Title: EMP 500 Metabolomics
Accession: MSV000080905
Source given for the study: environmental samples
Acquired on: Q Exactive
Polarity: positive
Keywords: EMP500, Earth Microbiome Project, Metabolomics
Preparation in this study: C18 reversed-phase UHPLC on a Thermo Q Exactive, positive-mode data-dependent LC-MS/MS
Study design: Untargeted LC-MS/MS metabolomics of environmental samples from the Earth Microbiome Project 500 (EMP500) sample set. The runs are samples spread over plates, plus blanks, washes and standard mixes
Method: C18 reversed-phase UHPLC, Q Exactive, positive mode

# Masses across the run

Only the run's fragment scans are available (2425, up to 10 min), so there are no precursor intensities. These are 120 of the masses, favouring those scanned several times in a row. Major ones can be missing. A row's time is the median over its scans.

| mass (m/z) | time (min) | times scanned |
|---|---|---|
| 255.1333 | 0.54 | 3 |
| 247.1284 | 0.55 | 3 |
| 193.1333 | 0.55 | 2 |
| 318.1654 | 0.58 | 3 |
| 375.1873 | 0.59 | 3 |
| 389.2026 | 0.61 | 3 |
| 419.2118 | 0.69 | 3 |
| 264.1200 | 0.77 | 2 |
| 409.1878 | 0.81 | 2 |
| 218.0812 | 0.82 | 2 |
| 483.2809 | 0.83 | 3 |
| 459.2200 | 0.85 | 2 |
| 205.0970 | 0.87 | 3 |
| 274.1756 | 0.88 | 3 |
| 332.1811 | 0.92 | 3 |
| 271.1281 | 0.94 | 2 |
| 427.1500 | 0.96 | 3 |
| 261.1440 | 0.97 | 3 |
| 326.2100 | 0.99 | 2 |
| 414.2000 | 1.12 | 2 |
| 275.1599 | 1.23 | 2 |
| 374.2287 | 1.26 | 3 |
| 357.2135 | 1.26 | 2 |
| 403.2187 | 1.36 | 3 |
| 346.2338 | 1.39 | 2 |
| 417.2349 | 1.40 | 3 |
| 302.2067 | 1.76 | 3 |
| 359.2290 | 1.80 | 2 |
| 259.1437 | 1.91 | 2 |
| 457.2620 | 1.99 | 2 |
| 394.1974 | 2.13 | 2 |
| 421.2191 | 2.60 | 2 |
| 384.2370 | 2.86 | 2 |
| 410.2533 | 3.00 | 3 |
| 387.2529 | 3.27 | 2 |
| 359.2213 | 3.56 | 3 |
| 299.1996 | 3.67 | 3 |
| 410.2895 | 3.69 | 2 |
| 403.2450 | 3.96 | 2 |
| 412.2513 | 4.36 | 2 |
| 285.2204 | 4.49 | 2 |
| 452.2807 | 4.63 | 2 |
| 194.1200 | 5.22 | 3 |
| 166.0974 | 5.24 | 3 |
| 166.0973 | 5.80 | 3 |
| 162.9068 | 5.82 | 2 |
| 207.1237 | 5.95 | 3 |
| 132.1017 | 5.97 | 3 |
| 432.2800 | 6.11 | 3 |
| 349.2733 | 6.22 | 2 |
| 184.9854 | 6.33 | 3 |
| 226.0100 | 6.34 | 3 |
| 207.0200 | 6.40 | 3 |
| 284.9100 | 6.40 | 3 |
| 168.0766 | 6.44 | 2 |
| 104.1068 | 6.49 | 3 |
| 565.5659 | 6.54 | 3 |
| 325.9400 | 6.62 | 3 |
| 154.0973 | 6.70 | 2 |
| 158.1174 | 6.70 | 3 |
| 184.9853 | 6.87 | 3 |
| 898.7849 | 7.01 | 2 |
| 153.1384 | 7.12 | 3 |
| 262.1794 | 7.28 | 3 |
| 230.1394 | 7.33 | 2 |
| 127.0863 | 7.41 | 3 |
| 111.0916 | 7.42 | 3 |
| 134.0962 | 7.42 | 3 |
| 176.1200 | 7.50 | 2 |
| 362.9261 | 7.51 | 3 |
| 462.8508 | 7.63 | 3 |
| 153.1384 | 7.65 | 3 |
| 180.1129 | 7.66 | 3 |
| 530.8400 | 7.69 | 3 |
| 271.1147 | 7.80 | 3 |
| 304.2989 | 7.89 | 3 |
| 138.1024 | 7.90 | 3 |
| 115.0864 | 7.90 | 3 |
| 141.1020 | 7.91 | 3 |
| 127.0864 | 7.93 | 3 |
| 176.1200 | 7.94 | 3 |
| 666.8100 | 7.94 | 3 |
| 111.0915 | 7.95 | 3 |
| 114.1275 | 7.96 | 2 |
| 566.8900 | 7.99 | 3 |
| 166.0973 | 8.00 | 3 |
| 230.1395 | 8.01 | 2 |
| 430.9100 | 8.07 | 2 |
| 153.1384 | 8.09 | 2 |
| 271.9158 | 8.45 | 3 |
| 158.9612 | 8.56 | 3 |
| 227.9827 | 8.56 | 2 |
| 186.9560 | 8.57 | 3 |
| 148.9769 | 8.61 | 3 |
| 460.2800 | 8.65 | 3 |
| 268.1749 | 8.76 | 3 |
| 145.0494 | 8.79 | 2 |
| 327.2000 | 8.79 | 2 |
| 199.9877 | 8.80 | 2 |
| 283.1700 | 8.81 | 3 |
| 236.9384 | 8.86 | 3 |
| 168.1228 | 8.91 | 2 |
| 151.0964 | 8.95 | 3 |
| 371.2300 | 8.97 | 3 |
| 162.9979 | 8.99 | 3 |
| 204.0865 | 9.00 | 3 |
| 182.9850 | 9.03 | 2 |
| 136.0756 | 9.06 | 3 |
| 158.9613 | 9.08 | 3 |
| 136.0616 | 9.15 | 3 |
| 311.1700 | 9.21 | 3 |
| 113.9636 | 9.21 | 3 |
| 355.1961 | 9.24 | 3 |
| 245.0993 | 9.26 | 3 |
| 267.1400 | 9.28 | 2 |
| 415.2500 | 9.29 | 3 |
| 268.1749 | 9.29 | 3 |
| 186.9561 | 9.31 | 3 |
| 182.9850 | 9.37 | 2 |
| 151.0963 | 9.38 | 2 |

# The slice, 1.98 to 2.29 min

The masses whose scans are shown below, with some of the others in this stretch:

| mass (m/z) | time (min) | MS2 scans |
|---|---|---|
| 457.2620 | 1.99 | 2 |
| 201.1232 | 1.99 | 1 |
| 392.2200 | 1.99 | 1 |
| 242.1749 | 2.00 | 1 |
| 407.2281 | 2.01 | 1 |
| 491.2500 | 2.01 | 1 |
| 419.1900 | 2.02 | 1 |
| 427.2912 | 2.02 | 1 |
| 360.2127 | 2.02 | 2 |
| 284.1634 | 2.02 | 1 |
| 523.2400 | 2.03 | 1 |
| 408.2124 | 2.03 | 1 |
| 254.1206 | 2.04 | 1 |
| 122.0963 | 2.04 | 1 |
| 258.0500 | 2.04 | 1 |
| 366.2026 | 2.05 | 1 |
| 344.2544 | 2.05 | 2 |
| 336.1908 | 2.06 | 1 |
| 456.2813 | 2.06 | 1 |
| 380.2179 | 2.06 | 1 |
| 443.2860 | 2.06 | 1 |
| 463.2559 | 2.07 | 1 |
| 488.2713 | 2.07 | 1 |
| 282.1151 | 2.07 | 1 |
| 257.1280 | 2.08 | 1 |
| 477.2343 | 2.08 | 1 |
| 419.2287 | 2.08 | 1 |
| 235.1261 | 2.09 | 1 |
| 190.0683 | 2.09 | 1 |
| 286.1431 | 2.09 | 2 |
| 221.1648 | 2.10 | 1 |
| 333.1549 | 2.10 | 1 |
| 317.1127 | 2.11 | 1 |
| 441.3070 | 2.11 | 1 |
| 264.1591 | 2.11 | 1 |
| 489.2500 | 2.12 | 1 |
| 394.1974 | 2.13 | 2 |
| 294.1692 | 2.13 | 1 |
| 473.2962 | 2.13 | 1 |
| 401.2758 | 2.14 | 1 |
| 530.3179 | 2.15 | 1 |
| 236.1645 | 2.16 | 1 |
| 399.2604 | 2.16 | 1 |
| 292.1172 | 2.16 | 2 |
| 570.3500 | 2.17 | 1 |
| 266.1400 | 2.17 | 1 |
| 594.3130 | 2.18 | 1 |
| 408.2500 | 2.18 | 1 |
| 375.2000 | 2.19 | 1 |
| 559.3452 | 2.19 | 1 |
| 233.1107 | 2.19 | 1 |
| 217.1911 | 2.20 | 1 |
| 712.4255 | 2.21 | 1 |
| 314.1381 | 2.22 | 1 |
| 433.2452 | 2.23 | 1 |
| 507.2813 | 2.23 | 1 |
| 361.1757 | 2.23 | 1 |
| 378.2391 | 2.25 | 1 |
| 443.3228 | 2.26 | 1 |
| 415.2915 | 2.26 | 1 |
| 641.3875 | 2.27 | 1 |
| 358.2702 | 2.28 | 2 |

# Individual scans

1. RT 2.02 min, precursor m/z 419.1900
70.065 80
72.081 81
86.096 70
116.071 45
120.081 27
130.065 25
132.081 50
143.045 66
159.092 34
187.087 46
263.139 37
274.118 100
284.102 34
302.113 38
Tentatively CC(C)C(NC(=O)C(Cc1c[nH]c2ccccc12)NC(=O)C(N)CC(=O)O)C(=O)O or a related isomer (C20H26N4O6, [M+H]+). Confidence 0.58. Class: Polypeptides.
Fragment ions: 302.113 C15H16N3O4+ | 284.102 C15H14N3O3+ | 274.118 C14H16N3O3+ | 263.139 C14H19N2O3+ | 187.087 C11H11N2O+ | 159.092 C10H11N2+ | 143.045 C5H7N2O3+ | 132.081 C9H10N+ | 130.065 C9H8N+ | 120.081 C8H10N+ | 116.071 C5H10NO2+ | 86.096 C5H12N+ | 72.081 C4H10N+ | 70.065 C4H8N+

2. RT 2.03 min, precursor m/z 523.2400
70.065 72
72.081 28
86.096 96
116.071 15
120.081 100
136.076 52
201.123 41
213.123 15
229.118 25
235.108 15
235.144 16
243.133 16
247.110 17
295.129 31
C24H35N4O9+; most likely C24H34N4O9 as [M+H]+. No structure assigned. Confidence 0.90.
Fragment ions: 295.129 C14H19N2O5+ | 247.110 C16H13N3+• | 243.133 C11H19N2O4+ | 235.144 C13H19N2O2+ | 235.108 C12H15N2O3+ | 229.118 C10H17N2O4+ | 213.123 C10H17N2O3+ | 201.123 C9H17N2O3+ | 136.076 C8H10NO+ | 120.081 C8H10N+ | 116.071 C5H10NO2+ | 86.096 C5H12N+ | 72.081 C4H10N+ | 70.065 C4H8N+

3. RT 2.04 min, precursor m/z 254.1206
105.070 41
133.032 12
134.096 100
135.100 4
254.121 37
Formula only (level 4): C13H19NO2S, [M+H]+.
Fragment ions: 254.121 C13H20NO2S+ precursor | 134.096 C9H12N+ | 133.032 C5H9O2S+ | 105.070 C8H9+

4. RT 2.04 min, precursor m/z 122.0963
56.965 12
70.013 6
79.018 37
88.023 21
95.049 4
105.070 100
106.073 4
Tentative composition C8H12N+. Another ion of the same compound would help confirm this. Confidence 0.85.
Fragment ions: 105.070 C8H9+ loss of NH3

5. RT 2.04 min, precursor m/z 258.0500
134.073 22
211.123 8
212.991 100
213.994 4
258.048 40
Tentative composition C11H17BrNO+. Confidence 0.73.
Fragment ions: 258.048 C11H17BrNO+ precursor | 212.991 C9H10BrO+ loss of C2H7N | 134.073 C9H10O+•

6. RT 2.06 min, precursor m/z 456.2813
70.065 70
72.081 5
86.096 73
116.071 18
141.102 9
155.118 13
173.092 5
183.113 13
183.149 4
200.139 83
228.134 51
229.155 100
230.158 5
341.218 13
C21H38N5O6+; most likely C21H37N5O6 as [M+H]+. No structure assigned. Confidence 0.97. Class: Polypeptides.
Fragment ions: 341.218 C16H29N4O4+ | 229.155 C11H21N2O3+ | 228.134 C10H18N3O3+ | 200.139 C9H18N3O2+ | 183.149 C10H19N2O+ | 183.113 C9H15N2O2+ | 173.092 C7H13N2O3+ | 155.118 C8H15N2O+ | 141.102 C7H13N2O+ | 116.071 C5H10NO2+ | 86.096 C5H12N+ | 72.081 C4H10N+ | 70.065 C4H8N+

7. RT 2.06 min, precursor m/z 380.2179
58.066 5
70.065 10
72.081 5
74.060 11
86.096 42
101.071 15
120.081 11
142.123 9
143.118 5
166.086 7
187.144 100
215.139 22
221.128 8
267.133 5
C19H30N3O5+; most likely C19H29N3O5 as [M+H]+. No structure assigned. Confidence 0.98. Class: Polypeptides.
Candidates for C19H29N3O5 [M+H]+, with the chance of each: Thr-Ile-Phe, CCC(C)C(NC(=O)C(N)C(C)O)C(=O)NC(Cc1ccccc1)C(=O)O: 0.44 | Thr-Leu-Phe, CC(C)CC(NC(=O)C(N)C(C)O)C(=O)NC(Cc1ccccc1)C(=O)O: 0.07 | none of these: 0.49
Fragment ions: 267.133 C13H19N2O4+ | 221.128 C12H17N2O2+ | 215.139 C10H19N2O3+ | 187.144 C9H19N2O2+ | 166.086 C9H12NO2+ | 143.118 C7H15N2O+ | 142.123 C8H16NO+ | 120.081 C8H10N+ | 101.071 C4H9N2O+ | 86.096 C5H12N+ | 74.060 C3H8NO+ | 72.081 C4H10N+ | 70.065 C4H8N+ | 58.066 C3H8N+

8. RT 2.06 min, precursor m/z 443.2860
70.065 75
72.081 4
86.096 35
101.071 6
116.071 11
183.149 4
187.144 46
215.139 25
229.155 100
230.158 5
C21H39N4O6+; most likely C21H38N4O6 as [M+H]+. No structure assigned. Confidence 0.97.
Candidates for C21H38N4O6 [M+H]+, with the chance of each: CCC(C)C(NC(=O)C(N)C(C)O)C(=O)NC(C(=O)N1CCCC1C(=O)O)C(C)CC (in silico): 0.07 | CCC(C)C(NC(=O)C(N)C(C)O)C(=O)NC(CC(C)C)C(=O)N1CCCC1C(=O)O (in silico): 0.04 | none of these: 0.89
Fragment ions: 229.155 C11H21N2O3+ | 215.139 C10H19N2O3+ | 187.144 C9H19N2O2+ | 116.071 C5H10NO2+ | 101.071 C4H9N2O+ | 86.096 C5H12N+ | 70.065 C4H8N+

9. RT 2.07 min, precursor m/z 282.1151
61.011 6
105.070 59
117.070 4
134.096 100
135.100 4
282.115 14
C14H20NO3S+; most likely C14H19NO3S as [M+H]+. No structure assigned. Confidence 0.73.
Fragment ions: 282.115 C14H20NO3S+ precursor | 134.096 C9H12N+ | 105.070 C8H9+ | 61.011 C2H5S+

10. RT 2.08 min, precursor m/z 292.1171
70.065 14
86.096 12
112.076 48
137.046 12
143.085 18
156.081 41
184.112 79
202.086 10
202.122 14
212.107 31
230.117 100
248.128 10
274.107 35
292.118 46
Tentative composition C15H18NO5+. Confidence 0.70.
Fragment ions: 292.118 C15H18NO5+ precursor | 274.107 C15H16NO4+ loss of H2O | 248.128 C14H18NO3+ loss of CO2 | 230.117 C14H16NO2+ loss of CH2O3 | 212.107 C14H14NO+ loss of CH4O4 | 202.122 C13H16NO+ loss of C2H2O4 | 202.086 C12H12NO2+ loss of C3H6O3 | 184.112 C13H14N+ | 156.081 C11H10N+ | 143.085 C11H11+ | 112.076 C6H10NO+ | 86.096 C5H12N+ | 70.065 C4H8N+

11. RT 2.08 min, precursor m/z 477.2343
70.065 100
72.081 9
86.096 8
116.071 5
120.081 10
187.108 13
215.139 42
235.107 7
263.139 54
C23H33N4O7+; most likely C23H32N4O7 as [M+H]+. No structure assigned. Confidence 0.97. Class: Carboxylic acids and derivatives.
Candidates for C23H32N4O7 [M+H]+, with the chance of each: CC(C)C(N)C(=O)NC(CC(=O)O)C(=O)N1CCCC1C(=O)NC(Cc1ccccc1)C(=O)O (in silico): 0.15 | CC(C)C(NC(=O)C(N)CC(=O)O)C(=O)N1CCCC1C(=O)NC(Cc1ccccc1)C(=O)O (in silico): 0.03 | none of these: 0.82
Fragment ions: 263.139 C14H19N2O3+ | 235.107 C12H15N2O3+ | 215.139 C10H19N2O3+ | 187.108 C8H15N2O3+ | 120.081 C8H10N+ | 116.071 C5H10NO2+ | 86.096 C5H12N+ | 72.081 C4H10N+ | 70.065 C4H8N+

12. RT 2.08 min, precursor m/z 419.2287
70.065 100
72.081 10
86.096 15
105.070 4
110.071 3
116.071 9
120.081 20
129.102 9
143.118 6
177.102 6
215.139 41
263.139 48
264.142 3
C21H31N4O5+; most likely C21H30N4O5 as [M+H]+. No structure assigned. Confidence 0.96. Class: Polypeptides.
Candidates for C21H30N4O5 [M+H]+, with the chance of each: CC(C)C(NC(=O)C1CCCN1C(=O)C(Cc1ccccc1)NC(=O)CN)C(=O)O (in silico): 0.22 | none of these: 0.78
Fragment ions: 263.139 C14H19N2O3+ | 215.139 C10H19N2O3+ | 177.102 C10H13N2O+ | 143.118 C7H15N2O+ | 129.102 C6H13N2O+ | 120.081 C8H10N+ | 116.071 C5H10NO2+ | 86.096 C5H12N+ | 72.081 C4H10N+ | 70.065 C4H8N+

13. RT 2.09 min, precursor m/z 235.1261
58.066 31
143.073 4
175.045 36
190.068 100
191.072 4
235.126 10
C13H19N2S+; most likely C13H18N2S as [M+H]+. No structure assigned. Confidence 0.98. Class: Indoles and derivatives.
Candidates for C13H18N2S [M+H]+, with the chance of each: 5-MeS-DMT, CSc1ccc2[nH]cc(CCN(C)C)c2c1: 0.26 | CSc1[nH]c2ccccc2c1CCN(C)C (in silico): 0.07 | N,N-dimethyl-2-(4-methylsulfanyl-1H-indol-3-yl)ethanamine, CSc1cccc2[nH]cc(CCN(C)C)c12: 0.05 | none of these: 0.62
Fragment ions: 235.126 C13H19N2S+ precursor | 190.068 C11H12NS+ loss of C2H7N | 175.045 C10H9NS+• | 58.066 C3H8N+

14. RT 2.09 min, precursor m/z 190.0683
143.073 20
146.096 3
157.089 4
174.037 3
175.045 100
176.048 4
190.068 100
Composition C11H12NS+; not identified further. Confidence 0.98.
Fragment ions: 190.068 C11H12NS+ precursor | 175.045 C10H9NS+• | 143.073 C10H9N+•

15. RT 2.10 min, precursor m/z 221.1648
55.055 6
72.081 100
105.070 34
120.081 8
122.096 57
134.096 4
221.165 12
Likely 2-amino-3-methyl-N-(2-phenylethyl)butanamide, CC(C)C(N)C(=O)NCCc1ccccc1 (C13H20N2O, [M+H]+). Confidence 0.70. Class: Carboxylic acids and derivatives.
Candidates for C13H20N2O [M+H]+, with the chance of each: 2-amino-3-methyl-N-(2-phenylethyl)butanamide, CC(C)C(N)C(=O)NCCc1ccccc1: 0.70 | none of these: 0.30
Fragment ions: 221.165 C13H21N2O+ precursor | 134.096 C9H12N+ loss of C4H9NO | 122.096 C8H12N+ (*NCCc1ccccc1) | 120.081 C8H10N+ (*NCCc1ccccc1) | 105.070 C8H9+ (*CCc1ccccc1) | 72.081 C4H10N+ valine immonium | 55.055 C4H7+

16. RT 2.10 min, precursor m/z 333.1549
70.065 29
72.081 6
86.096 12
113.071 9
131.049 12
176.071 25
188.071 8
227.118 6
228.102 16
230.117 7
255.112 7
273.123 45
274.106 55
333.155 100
Level 4: C16H20N4O4 | [M+H]+.
Fragment ions: 333.155 C16H21N4O4+ precursor | 274.106 C15H16NO4+ loss of CH5N3 | 273.123 C15H17N2O3+ loss of CH4N2O | 255.112 C15H15N2O2+ loss of CH6N2O2 | 230.117 C14H16NO2+ | 228.102 C14H14NO2+ | 227.118 C14H15N2O+ | 188.071 C11H10NO2+ | 176.071 C10H10NO2+ | 131.049 C9H7O+ | 113.071 C5H9N2O+ | 86.096 C5H12N+ | 72.081 C4H10N+ | 70.065 C4H8N+

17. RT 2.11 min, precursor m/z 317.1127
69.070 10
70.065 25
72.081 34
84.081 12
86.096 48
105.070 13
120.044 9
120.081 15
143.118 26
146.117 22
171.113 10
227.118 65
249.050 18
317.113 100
Formula C16H16N2O5 ([M+H]+), rings plus double bonds: 10. No structure assigned.
Fragment ions: 317.113 C16H17N2O5+ precursor | 249.050 C11H9N2O5+ loss of C5H8 | 227.118 C14H15N2O+ loss of C2H2O4 | 120.081 C8H10N+ | 120.044 C7H6NO+ | 105.070 C8H9+ | 84.081 C5H10N+ | 72.081 C4H10N+ | 70.065 C4H8N+ | 69.070 C5H9+

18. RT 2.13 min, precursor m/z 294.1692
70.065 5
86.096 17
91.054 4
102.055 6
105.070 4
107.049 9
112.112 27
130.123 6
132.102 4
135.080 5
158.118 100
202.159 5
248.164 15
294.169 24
Composition C16H24NO4+; not identified further. Confidence 0.99. Class: Carboxylic acids and derivatives.
Fragment ions: 294.169 C16H24NO4+ precursor | 248.164 C15H22NO2+ loss of CH2O2 | 202.159 C14H20N+ loss of C2H4O4 | 158.118 C8H16NO2+ | 135.080 C9H11O+ | 130.123 C7H16NO+ | 112.112 C7H14N+ | 107.049 C7H7O+ | 105.070 C8H9+ | 102.055 C4H8NO2+ | 86.096 C5H12N+ | 70.065 C4H8N+

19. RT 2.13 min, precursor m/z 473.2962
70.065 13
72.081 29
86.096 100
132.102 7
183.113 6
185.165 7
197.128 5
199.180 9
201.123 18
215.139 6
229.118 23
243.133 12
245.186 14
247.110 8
C22H41N4O7+; most likely C22H40N4O7 as [M+H]+. No structure assigned. Confidence 0.98.
Fragment ions: 245.186 C12H25N2O3+ | 243.133 C11H19N2O4+ | 229.118 C10H17N2O4+ | 215.139 C10H19N2O3+ | 201.123 C9H17N2O3+ | 199.180 C11H23N2O+ | 197.128 C10H17N2O2+ | 185.165 C10H21N2O+ | 183.113 C9H15N2O2+ | 132.102 C6H14NO2+ | 86.096 C5H12N+ | 72.081 C4H10N+ | 70.065 C4H8N+

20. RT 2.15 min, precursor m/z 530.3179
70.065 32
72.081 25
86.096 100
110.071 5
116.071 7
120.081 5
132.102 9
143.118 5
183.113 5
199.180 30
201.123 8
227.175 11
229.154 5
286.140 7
C24H44N5O8+; most likely C24H43N5O8 as [M+H]+. No structure assigned. A better scan would help confirm this. Confidence 0.90.
Fragment ions: 286.140 C12H20N3O5+ | 229.154 C11H21N2O3+ | 227.175 C12H23N2O2+ | 201.123 C9H17N2O3+ | 199.180 C11H23N2O+ | 183.113 C9H15N2O2+ | 143.118 C7H15N2O+ | 132.102 C6H14NO2+ | 120.081 C8H10N+ | 116.071 C5H10NO2+ | 110.071 C5H8N3+ | 86.096 C5H12N+ | 72.081 C4H10N+ | 70.065 C4H8N+

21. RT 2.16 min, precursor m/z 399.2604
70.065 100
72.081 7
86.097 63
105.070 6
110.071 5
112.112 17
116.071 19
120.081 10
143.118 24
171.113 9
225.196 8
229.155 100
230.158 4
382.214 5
Level 3: related to the [M+H]+ ion of diprotin A, CCC(C)C(N)C(=O)N1CCCC1C(=O)NC(C(=O)O)C(C)CC, with +C2H3NO (+57.0215 Da). That gives C19H34N4O5 ([M+H]+). The formula is firmer than the structure.
Fragment ions: 229.155 C11H21N2O3+ | 143.118 C7H15N2O+ | 116.071 C5H10NO2+ | 86.097 C5H12N+ | 72.081 C4H10N+ | 70.065 C4H8N+

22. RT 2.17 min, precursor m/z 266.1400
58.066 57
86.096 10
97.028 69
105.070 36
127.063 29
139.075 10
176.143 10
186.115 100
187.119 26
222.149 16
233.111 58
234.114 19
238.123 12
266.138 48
Small ions: 105.070 C8H9+, 97.028 C5H5O2+, 86.096 C5H12N+, 58.066 C3H8N+. No confident formula. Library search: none.

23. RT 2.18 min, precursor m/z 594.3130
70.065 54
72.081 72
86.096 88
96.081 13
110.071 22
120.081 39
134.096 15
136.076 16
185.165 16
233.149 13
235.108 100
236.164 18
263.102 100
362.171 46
Tentative composition C28H44N5O9+. Confidence 0.54.
Candidates for C28H43N5O9 [M+H]+, with the chance of each: CC(C)CC(NC(=O)C(NC(=O)C(N)CCC(=O)O)C(C)C)C(=O)NC(Cc1ccccc1)C(=O)NC(CO)C(=O)O: 0.07 | CC(C)CC(NC(=O)C(Cc1ccccc1)NC(=O)C(CC(=O)O)NC(=O)C(N)C(C)C)C(=O)NC(C(=O)O)C(C)O (in silico): 0.05 | none of these: 0.88
Fragment ions: 362.171 C18H24N3O5+ | 263.102 C13H15N2O4+ | 236.164 C14H22NO2+ | 235.108 C12H15N2O3+ | 233.149 C10H21N2O4+ | 185.165 C10H21N2O+ | 136.076 C8H10NO+ | 134.096 C9H12N+ | 120.081 C8H10N+ | 110.071 C5H8N3+ | 96.081 C6H10N+ | 86.096 C5H12N+ | 72.081 C4H10N+ | 70.065 C4H8N+

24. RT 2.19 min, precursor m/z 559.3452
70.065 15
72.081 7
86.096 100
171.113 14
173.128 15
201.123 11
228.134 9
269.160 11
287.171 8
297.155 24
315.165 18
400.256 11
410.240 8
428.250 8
C25H47N6O8+; most likely C25H46N6O8 as [M+H]+. No structure assigned. Confidence 0.98. Class: Carboxylic acids and derivatives.
Fragment ions: 428.250 C19H34N5O6+ | 410.240 C19H32N5O5+ | 400.256 C18H34N5O5+ | 315.165 C13H23N4O5+ | 287.171 C12H23N4O4+ | 228.134 C10H18N3O3+ | 201.123 C9H17N2O3+ | 173.128 C8H17N2O2+ | 171.113 C8H15N2O2+ | 86.096 C5H12N+ | 72.081 C4H10N+ | 70.065 C4H8N+

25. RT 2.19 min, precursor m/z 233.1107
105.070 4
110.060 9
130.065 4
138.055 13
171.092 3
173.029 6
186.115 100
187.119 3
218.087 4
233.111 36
Formula candidates: C13H17N2S+ 0.51. The first would be C13H16N2S as [M+H]+. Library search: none.

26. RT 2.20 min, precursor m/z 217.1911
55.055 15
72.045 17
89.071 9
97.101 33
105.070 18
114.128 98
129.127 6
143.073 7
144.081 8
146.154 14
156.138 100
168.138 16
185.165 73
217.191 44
Composition C11H25N2O2+; not identified further. Confidence 0.99.
Fragment ions: 217.191 C11H25N2O2+ precursor | 185.165 C10H21N2O+ loss of CH4O | 168.138 C10H18NO+ | 156.138 C9H18NO+ loss of C2H7NO | 146.154 C8H20NO+ loss of C3H5NO | 129.127 C8H17O+ loss of C3H8N2O | 114.128 C7H16N+ | 105.070 C8H9+ | 97.101 C7H13+ | 89.071 C3H9N2O+ | 72.045 C3H6NO+ | 55.055 C4H7+

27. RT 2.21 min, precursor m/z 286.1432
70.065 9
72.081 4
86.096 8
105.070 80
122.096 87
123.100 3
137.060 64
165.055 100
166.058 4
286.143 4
C17H20NO3+; most likely C17H19NO3 as [M+H]+. No structure assigned. Confidence 0.98.
Candidates for C17H19NO3 [M+H]+, with the chance of each: 2-(4-methoxyphenyl)-2-(2-phenylethylamino)acetic acid, COc1ccc(C(NCCc2ccccc2)C(=O)O)cc1: 0.04 | 6-methoxy-2-(2-phenylethyl)-1,3-dihydroisoindole-1,4-diol, COc1cc(O)c2c(c1)C(O)N(CCc1ccccc1)C2: 0.03 | COC(=O)C(NCCc1ccccc1)c1ccc(O)cc1 (in silico): 0.03 | none of these: 0.90
Fragment ions: 286.143 C17H20NO3+ precursor | 165.055 C9H9O3+ | 137.060 C8H9O2+ | 122.096 C8H12N+ | 105.070 C8H9+ | 86.096 C5H12N+ | 70.065 C4H8N+

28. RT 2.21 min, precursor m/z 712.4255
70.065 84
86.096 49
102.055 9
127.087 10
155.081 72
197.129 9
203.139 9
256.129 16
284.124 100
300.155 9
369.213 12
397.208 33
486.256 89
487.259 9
C33H58N7O10+; most likely C33H57N7O10 as [M+H]+. No structure assigned. Confidence 0.86.
Fragment ions: 486.256 C21H36N5O8+ | 284.124 C12H18N3O5+ | 256.129 C11H18N3O4+ | 203.139 C9H19N2O3+ | 197.129 C10H17N2O2+ | 155.081 C7H11N2O2+ | 127.087 C6H11N2O+ | 102.055 C4H8NO2+ | 86.096 C5H12N+ | 70.065 C4H8N+

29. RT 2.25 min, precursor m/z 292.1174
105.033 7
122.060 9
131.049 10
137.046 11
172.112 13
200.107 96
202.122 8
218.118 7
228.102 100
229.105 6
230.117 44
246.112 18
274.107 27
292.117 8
C15H18NO5+; most likely C15H17NO5 as [M+H]+. No structure assigned. Confidence 0.95.
Fragment ions: 292.117 C15H18NO5+ precursor | 274.107 C15H16NO4+ loss of H2O | 246.112 C14H16NO3+ loss of CH2O2 | 230.117 C14H16NO2+ loss of CH2O3 | 228.102 C14H14NO2+ loss of CH2O2 + H2O | 218.118 C13H16NO2+ loss of C2H2O3 | 202.122 C13H16NO+ loss of C2H2O4 | 200.107 C13H14NO+ loss of C2H4O4 | 172.112 C12H14N+ | 131.049 C9H7O+ | 122.060 C7H8NO+ | 105.033 C7H5O+

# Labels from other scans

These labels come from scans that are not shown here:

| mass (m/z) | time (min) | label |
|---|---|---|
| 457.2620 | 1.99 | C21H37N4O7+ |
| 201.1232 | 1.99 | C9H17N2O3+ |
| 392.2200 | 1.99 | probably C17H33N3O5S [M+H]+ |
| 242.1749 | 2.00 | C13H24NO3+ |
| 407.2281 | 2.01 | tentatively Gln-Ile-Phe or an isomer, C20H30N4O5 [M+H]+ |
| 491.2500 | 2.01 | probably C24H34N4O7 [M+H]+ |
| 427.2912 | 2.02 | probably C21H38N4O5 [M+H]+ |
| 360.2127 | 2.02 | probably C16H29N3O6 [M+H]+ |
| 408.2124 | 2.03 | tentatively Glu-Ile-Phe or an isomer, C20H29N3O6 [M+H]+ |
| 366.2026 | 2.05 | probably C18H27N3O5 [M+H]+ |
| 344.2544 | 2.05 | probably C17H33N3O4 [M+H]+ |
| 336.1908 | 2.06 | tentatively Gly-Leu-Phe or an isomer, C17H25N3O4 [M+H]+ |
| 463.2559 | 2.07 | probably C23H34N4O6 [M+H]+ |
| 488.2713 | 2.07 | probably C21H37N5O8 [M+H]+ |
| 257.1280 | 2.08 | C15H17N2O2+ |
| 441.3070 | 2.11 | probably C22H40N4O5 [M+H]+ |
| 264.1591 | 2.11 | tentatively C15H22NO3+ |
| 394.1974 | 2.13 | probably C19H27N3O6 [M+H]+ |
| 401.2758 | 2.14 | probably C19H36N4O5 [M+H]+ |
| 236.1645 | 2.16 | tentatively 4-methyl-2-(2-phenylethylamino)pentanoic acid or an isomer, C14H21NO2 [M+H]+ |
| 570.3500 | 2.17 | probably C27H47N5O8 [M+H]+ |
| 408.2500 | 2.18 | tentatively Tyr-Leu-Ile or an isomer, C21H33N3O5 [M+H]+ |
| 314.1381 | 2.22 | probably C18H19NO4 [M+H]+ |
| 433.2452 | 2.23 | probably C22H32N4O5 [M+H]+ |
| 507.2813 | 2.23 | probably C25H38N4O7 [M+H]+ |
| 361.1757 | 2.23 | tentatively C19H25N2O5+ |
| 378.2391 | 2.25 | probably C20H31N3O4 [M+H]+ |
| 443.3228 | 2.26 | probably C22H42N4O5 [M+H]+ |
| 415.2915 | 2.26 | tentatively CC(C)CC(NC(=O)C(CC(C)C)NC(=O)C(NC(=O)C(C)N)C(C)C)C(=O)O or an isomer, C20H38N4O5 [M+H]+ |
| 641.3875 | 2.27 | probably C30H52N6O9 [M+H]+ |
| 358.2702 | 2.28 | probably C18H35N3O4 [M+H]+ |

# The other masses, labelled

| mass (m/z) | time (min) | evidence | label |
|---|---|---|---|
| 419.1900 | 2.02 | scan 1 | tentatively CC(C)C(NC(=O)C(Cc1c[nH]c2ccccc12)NC(=O)C(N)CC(=O)O)C(=O)O or an isomer, C20H26N4O6 [M+H]+ |
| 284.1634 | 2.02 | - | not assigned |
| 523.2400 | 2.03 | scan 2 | probably C24H34N4O9 [M+H]+ |
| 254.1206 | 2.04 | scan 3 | probably C13H19NO2S [M+H]+ |
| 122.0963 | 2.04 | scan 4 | tentatively C8H12N+ |
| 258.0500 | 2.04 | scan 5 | tentatively C11H17BrNO+ |
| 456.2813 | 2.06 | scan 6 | probably C21H37N5O6 [M+H]+ |
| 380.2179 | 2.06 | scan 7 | probably C19H29N3O5 [M+H]+ |
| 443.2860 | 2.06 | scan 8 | probably C21H38N4O6 [M+H]+ |
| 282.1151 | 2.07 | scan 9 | probably C14H19NO3S [M+H]+ |
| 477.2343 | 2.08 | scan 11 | probably C23H32N4O7 [M+H]+ |
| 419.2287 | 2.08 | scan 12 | probably C21H30N4O5 [M+H]+ |
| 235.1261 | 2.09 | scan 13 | probably C13H18N2S [M+H]+ |
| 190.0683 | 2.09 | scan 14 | C11H12NS+ |
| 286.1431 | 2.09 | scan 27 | probably C17H19NO3 [M+H]+ |
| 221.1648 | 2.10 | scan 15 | likely 2-amino-3-methyl-N-(2-phenylethyl)butanamide, C13H20N2O [M+H]+ |
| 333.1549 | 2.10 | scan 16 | probably C16H20N4O4 [M+H]+ |
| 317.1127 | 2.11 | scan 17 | probably C16H16N2O5 [M+H]+ |
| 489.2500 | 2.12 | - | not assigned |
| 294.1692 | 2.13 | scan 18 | C16H24NO4+ |
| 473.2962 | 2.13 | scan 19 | probably C22H40N4O7 [M+H]+ |
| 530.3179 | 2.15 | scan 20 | probably C24H43N5O8 [M+H]+ |
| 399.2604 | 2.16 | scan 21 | probably C19H34N4O5 [M+H]+ |
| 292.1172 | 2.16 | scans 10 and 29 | probably C15H17NO5 [M+H]+ |
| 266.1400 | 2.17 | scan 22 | not assigned |
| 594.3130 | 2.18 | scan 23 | tentatively C28H44N5O9+ |
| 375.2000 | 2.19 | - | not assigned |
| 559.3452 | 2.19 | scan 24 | probably C25H46N6O8 [M+H]+ |
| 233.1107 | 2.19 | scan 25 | not assigned |
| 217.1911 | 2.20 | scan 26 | C11H25N2O2+ |
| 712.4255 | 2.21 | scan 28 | probably C33H57N7O10 [M+H]+ |